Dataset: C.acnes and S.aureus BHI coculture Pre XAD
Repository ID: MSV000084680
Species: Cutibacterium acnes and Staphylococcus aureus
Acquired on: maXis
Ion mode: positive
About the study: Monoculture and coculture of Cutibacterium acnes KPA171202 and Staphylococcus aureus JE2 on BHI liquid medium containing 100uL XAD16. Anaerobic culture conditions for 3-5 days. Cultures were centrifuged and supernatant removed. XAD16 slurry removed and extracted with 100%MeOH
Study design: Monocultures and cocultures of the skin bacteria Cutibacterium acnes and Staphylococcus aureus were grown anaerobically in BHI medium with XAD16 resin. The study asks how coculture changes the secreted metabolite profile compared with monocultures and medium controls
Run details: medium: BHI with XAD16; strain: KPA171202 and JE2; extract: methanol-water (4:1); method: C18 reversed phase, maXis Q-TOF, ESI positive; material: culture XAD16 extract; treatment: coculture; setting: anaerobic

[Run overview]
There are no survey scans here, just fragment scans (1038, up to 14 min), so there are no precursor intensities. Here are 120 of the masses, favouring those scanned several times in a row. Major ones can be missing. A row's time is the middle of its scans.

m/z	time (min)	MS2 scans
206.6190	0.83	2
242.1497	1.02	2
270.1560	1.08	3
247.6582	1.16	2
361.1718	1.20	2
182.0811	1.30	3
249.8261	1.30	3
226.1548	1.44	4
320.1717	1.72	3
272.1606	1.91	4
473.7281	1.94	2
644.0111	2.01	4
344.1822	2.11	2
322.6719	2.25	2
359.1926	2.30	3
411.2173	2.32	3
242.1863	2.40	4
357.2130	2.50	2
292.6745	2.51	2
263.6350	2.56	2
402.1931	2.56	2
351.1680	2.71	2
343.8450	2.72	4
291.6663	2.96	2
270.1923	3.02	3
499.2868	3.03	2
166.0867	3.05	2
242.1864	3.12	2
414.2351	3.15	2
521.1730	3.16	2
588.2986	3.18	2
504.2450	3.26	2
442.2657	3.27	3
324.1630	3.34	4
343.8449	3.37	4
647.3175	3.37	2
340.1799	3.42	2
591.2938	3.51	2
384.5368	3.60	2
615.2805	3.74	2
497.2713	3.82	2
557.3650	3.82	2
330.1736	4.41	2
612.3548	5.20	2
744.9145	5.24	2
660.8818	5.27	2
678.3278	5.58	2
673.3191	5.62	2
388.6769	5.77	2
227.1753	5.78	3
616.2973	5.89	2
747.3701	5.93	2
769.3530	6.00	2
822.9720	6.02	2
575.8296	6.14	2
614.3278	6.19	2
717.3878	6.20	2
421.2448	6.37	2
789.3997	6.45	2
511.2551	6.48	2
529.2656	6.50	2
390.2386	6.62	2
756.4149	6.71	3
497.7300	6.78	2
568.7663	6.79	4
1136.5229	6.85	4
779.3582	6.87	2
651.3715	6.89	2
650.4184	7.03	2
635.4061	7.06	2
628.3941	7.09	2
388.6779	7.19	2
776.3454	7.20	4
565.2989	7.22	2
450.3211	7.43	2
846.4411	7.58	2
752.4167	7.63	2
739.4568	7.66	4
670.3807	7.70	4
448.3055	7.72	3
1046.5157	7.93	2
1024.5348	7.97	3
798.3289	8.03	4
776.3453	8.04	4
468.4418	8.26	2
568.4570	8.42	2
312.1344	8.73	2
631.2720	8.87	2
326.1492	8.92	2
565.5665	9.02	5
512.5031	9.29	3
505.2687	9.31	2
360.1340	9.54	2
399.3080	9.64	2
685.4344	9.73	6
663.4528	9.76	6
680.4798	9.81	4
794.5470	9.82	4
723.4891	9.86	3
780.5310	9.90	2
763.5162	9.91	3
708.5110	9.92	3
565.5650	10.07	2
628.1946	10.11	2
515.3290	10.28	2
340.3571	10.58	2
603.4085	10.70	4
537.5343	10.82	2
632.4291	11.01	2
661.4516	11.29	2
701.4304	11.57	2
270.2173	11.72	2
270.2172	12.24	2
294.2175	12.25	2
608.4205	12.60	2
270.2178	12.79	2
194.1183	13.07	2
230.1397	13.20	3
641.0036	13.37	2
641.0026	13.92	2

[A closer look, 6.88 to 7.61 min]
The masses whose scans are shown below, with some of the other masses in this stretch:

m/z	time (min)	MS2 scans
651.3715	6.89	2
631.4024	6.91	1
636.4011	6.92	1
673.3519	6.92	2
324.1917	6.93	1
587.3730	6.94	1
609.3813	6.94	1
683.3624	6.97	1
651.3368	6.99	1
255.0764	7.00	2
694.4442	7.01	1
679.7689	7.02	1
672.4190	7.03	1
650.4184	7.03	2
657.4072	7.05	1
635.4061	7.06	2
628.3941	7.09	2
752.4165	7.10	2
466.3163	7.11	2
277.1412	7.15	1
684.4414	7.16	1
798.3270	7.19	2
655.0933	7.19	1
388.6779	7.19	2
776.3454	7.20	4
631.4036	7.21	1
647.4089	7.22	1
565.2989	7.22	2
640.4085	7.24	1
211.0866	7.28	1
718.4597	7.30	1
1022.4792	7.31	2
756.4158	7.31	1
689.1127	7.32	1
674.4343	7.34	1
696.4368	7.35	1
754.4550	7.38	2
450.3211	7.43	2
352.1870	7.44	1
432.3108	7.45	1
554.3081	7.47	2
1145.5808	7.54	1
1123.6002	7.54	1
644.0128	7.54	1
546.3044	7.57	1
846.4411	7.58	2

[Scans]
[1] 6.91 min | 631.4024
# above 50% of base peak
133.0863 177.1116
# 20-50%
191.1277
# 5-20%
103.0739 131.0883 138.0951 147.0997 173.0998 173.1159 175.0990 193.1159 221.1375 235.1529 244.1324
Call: Low-mass fragments fit 133.0863 C6H13O3+. Often a marker: 133.0863 (polyethylene glycol unit); isomers are possible.

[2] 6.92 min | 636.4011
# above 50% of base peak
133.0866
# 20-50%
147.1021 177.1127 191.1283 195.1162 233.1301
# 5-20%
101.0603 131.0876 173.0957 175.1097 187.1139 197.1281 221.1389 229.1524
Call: Low-mass fragments fit 147.1021 C7H15O3+, 133.0866 C6H13O3+, 101.0603 C5H9O2+. Often a marker: 133.0866 (polyethylene glycol unit); isomers are possible.

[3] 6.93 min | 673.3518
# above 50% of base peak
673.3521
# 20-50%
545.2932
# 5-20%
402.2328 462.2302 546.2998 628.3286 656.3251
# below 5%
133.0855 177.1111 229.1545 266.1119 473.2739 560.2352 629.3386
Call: Ion C31H50N6NaO9+, likely [M+Na]+ of C31H50N6O9; structure open. Confidence 0.74.
Fragment ions:
- 673.3521 = C31H50N6NaO9+ precursor
- 656.3251 = C31H47N5NaO9+ loss of NH3
- 629.3386 = C30H48N5NaO8+•
- 560.2352 = C24H35N5NaO9+ loss of C7H15N
- 402.2328 = C15H33N5NaO6+
- 266.1119 = C10H17N3NaO4+
- 229.1545 = C11H21N2O3+

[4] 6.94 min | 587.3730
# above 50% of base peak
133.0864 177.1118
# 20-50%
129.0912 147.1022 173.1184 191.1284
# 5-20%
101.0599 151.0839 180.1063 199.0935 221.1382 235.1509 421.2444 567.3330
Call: Low-mass fragments fit 147.1022 C7H15O3+, 133.0864 C6H13O3+, 129.0912 C7H13O2+, 101.0599 C5H9O2+. Often a marker: 133.0864 (polyethylene glycol unit); isomers are possible.

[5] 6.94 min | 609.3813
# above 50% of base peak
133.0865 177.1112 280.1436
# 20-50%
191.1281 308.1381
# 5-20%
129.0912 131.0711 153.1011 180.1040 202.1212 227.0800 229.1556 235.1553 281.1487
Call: Low-mass fragments fit 133.0865 C6H13O3+, 131.0711 C6H11O3+, 129.0912 C7H13O2+. Often a marker: 133.0865 (polyethylene glycol unit); isomers are possible.

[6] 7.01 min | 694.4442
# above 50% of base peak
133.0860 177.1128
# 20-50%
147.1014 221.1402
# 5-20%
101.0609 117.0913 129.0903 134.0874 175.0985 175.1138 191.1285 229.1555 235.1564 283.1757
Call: Low-mass fragments fit 133.0860 C6H13O3+, 117.0913 C6H13O2+. Often a marker: 133.0860 (polyethylene glycol unit); isomers are possible.

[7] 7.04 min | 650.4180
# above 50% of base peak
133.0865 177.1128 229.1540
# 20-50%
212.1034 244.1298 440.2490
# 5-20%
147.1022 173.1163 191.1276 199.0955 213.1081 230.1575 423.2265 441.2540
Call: Low-mass fragments fit 147.1022 C7H15O3+, 133.0865 C6H13O3+. Often a marker: 133.0865 (polyethylene glycol unit); isomers are possible.

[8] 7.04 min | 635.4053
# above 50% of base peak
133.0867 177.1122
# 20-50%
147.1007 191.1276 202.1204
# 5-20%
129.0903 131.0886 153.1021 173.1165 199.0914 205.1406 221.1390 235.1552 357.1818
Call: Low-mass fragments fit 133.0867 C6H13O3+. Often a marker: 133.0867 (polyethylene glycol unit); isomers are possible.

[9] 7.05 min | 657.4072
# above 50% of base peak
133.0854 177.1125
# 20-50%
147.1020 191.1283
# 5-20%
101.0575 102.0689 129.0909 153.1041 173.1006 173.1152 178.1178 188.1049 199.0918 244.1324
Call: Low-mass fragments fit 147.1020 C7H15O3+.

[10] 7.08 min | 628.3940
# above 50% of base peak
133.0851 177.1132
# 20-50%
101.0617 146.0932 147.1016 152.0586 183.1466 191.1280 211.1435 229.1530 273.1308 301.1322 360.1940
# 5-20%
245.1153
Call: No confident match or formula.

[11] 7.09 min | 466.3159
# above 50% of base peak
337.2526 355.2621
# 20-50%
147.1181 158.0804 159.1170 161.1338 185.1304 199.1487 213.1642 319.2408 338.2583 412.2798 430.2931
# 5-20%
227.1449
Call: Ion formula C26H44NO6+; adduct and structure open. A better scan would help confirm this.

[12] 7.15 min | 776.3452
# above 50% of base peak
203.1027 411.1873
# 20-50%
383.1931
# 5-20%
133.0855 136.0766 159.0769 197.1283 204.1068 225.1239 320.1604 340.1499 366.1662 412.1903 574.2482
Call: Ion C35H50N7O13+, likely [M+H]+ of C35H49N7O13; structure open. Confidence 0.88. Class: Polypeptides.
Fragment ions:
- 340.1499 = C15H22N3O6+
- 320.1604 = C16H22N3O4+
- 225.1239 = C11H17N2O3+
- 203.1027 = C8H15N2O4+
- 197.1283 = C10H17N2O2+
- 159.0769 = C6H11N2O3+
- 136.0766 = C8H10NO+
- 133.0855 = C6H13O3+

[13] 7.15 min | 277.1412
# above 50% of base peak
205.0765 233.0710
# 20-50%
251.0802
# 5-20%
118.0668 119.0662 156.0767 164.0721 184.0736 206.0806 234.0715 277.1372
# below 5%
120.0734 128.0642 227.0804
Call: Ion formula C14H22NaO4+; adduct and structure open. Another ion of the same compound would help confirm this. Some main peaks are unassigned, so the spectrum may be mixed.

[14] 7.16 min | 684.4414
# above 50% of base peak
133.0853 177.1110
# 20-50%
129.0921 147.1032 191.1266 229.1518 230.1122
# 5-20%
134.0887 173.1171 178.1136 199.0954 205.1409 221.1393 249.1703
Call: Unknown.

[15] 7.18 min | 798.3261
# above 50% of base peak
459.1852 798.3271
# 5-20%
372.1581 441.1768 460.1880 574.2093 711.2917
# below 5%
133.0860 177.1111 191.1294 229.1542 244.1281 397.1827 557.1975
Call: Appears at about the same time as scan 12, and together they fit one molecule, C35H49N7O13, as [M+H]+ there and [M+Na]+ here. That would make the ion C35H49N7NaO13+.
Fragment ions:
- 229.1542 = C11H21N2O3+
- 191.1294 = C10H15N4+
- 177.1111 = C7H14N4Na+
- 133.0860 = C6H13O3+

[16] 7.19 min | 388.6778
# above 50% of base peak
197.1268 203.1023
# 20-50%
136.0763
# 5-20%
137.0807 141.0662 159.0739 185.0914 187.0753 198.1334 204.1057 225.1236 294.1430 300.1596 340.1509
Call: Low-mass fragments fit 141.0662 C6H9N2O2+, 136.0763 C8H10NO+. Often a marker: 136.0763 (tyrosine immonium); isomers are possible.

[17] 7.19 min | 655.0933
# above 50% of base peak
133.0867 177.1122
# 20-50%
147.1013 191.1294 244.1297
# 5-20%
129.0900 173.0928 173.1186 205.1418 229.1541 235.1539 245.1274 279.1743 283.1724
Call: Low-mass fragments fit 133.0867 C6H13O3+. Often a marker: 133.0867 (polyethylene glycol unit); isomers are possible.

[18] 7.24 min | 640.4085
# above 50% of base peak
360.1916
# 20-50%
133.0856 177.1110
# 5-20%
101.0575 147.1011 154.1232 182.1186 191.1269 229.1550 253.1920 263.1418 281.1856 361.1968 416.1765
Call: Low-mass fragments fit 154.1232 C9H16NO+.

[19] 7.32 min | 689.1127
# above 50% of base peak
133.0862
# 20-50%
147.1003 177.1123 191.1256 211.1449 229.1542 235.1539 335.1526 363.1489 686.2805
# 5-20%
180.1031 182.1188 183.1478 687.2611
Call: Low-mass fragments fit 133.0862 C6H13O3+. Often a marker: 133.0862 (polyethylene glycol unit); isomers are possible.

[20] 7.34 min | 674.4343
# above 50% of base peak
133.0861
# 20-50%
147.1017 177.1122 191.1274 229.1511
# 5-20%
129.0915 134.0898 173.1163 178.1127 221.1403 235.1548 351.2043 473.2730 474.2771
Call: Low-mass fragments fit 147.1017 C7H15O3+, 133.0861 C6H13O3+, 129.0915 C7H13O2+. Often a marker: 133.0861 (polyethylene glycol unit); isomers are possible.

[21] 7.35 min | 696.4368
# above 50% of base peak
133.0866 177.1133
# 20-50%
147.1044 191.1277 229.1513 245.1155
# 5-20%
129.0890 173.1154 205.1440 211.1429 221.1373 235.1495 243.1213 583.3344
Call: Tentative composition C30H66NO16+. A better scan would help confirm this. Confidence 0.73.
Fragment ions:
- 583.3344 = C27H51O13+
- 235.1495 = C18H19+
- 205.1440 = C10H21O4+
- 191.1277 = C9H19O4+
- 177.1133 = C8H17O4+
- 133.0866 = C6H13O3+

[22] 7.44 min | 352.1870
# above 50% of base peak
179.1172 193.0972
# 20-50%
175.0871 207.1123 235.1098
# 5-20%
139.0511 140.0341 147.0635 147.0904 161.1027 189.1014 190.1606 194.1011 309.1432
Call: Tentative composition C17H26N3O5+. Confidence 0.70.
Fragment ions:
- 235.1098 = C15H13N3+•
- 207.1123 = C11H15N2O2+ loss of C6H11NO3
- 193.0972 = C10H13N2O2+ loss of C7H13NO3
- 175.0871 = C10H11N2O+ loss of C7H15NO4
- 140.0341 = C6H6NO3+
- 139.0511 = C6H7N2O2+
Ranked candidates for C17H25N3O5 [M+H]+:
- CCc1nc(CCC(=O)O)cnc1CCC(=O)NC(C(=O)O)C(C)C (in silico): 11%
- something else: 89%

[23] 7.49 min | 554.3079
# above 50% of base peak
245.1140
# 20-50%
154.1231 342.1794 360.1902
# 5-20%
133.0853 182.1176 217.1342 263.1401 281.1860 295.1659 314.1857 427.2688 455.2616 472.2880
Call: Low-mass fragments fit 154.1231 C9H16NO+.

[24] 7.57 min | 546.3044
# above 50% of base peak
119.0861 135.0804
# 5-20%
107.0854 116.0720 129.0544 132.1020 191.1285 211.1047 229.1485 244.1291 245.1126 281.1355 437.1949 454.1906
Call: Tentative composition C30H44NO8+. A better scan would help confirm this. Confidence 0.73.
Fragment ions:
- 191.1285 = C9H19O4+
- 135.0804 = C9H11O+
- 129.0544 = C6H9O3+
- 119.0861 = C9H11+
- 107.0854 = C8H11+

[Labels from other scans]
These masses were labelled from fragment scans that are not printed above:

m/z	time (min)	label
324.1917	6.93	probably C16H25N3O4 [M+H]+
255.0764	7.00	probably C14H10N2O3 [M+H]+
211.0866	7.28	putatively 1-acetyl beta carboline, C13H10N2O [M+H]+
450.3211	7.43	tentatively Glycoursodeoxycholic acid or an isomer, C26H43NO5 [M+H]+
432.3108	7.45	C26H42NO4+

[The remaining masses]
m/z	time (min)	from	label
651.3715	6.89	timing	probably [M+H]+ of the molecule that gives 673.3519 (C31H50N6O9)
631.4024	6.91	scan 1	unlabelled
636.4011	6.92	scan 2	unlabelled
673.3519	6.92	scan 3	probably C31H50N6O9 [M+Na]+
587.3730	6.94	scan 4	unlabelled
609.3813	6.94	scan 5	unlabelled
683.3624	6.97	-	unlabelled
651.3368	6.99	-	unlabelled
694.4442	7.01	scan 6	unlabelled
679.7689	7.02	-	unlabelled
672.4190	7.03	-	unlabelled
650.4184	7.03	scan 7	unlabelled
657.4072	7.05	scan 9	unlabelled
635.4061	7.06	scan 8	unlabelled
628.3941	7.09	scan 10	unlabelled
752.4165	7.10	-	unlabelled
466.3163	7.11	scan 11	probably C26H44NO6+
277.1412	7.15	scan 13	probably C14H22NaO4+ (the spectrum may be mixed)
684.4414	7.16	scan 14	unlabelled
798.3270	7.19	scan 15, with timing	probably [M+Na]+ of the molecule that gives 776.3454 (C35H49N7O13)
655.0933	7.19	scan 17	unlabelled
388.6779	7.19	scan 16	unlabelled
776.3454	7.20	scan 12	probably C35H49N7O13 [M+H]+
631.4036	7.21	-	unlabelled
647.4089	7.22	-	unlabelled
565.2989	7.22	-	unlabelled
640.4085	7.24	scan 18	unlabelled
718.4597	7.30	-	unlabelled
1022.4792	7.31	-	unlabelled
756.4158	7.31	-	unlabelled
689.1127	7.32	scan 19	unlabelled
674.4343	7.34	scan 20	unlabelled
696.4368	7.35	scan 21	tentatively C30H66NO16+
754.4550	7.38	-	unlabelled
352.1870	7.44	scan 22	tentatively C17H26N3O5+
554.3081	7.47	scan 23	unlabelled
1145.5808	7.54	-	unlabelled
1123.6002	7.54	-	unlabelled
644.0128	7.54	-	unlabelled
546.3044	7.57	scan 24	tentatively C30H44NO8+
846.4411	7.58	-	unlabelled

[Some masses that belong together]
- At 6.92 min, 2 masses probably come from one molecule, C31H50N6O9: 673.3519 [M+Na]+ and 651.3715 [M+H]+.
- At 7.20 min, 2 masses probably come from one molecule, C35H49N7O13: 776.3454 [M+H]+ and 798.3270 [M+Na]+.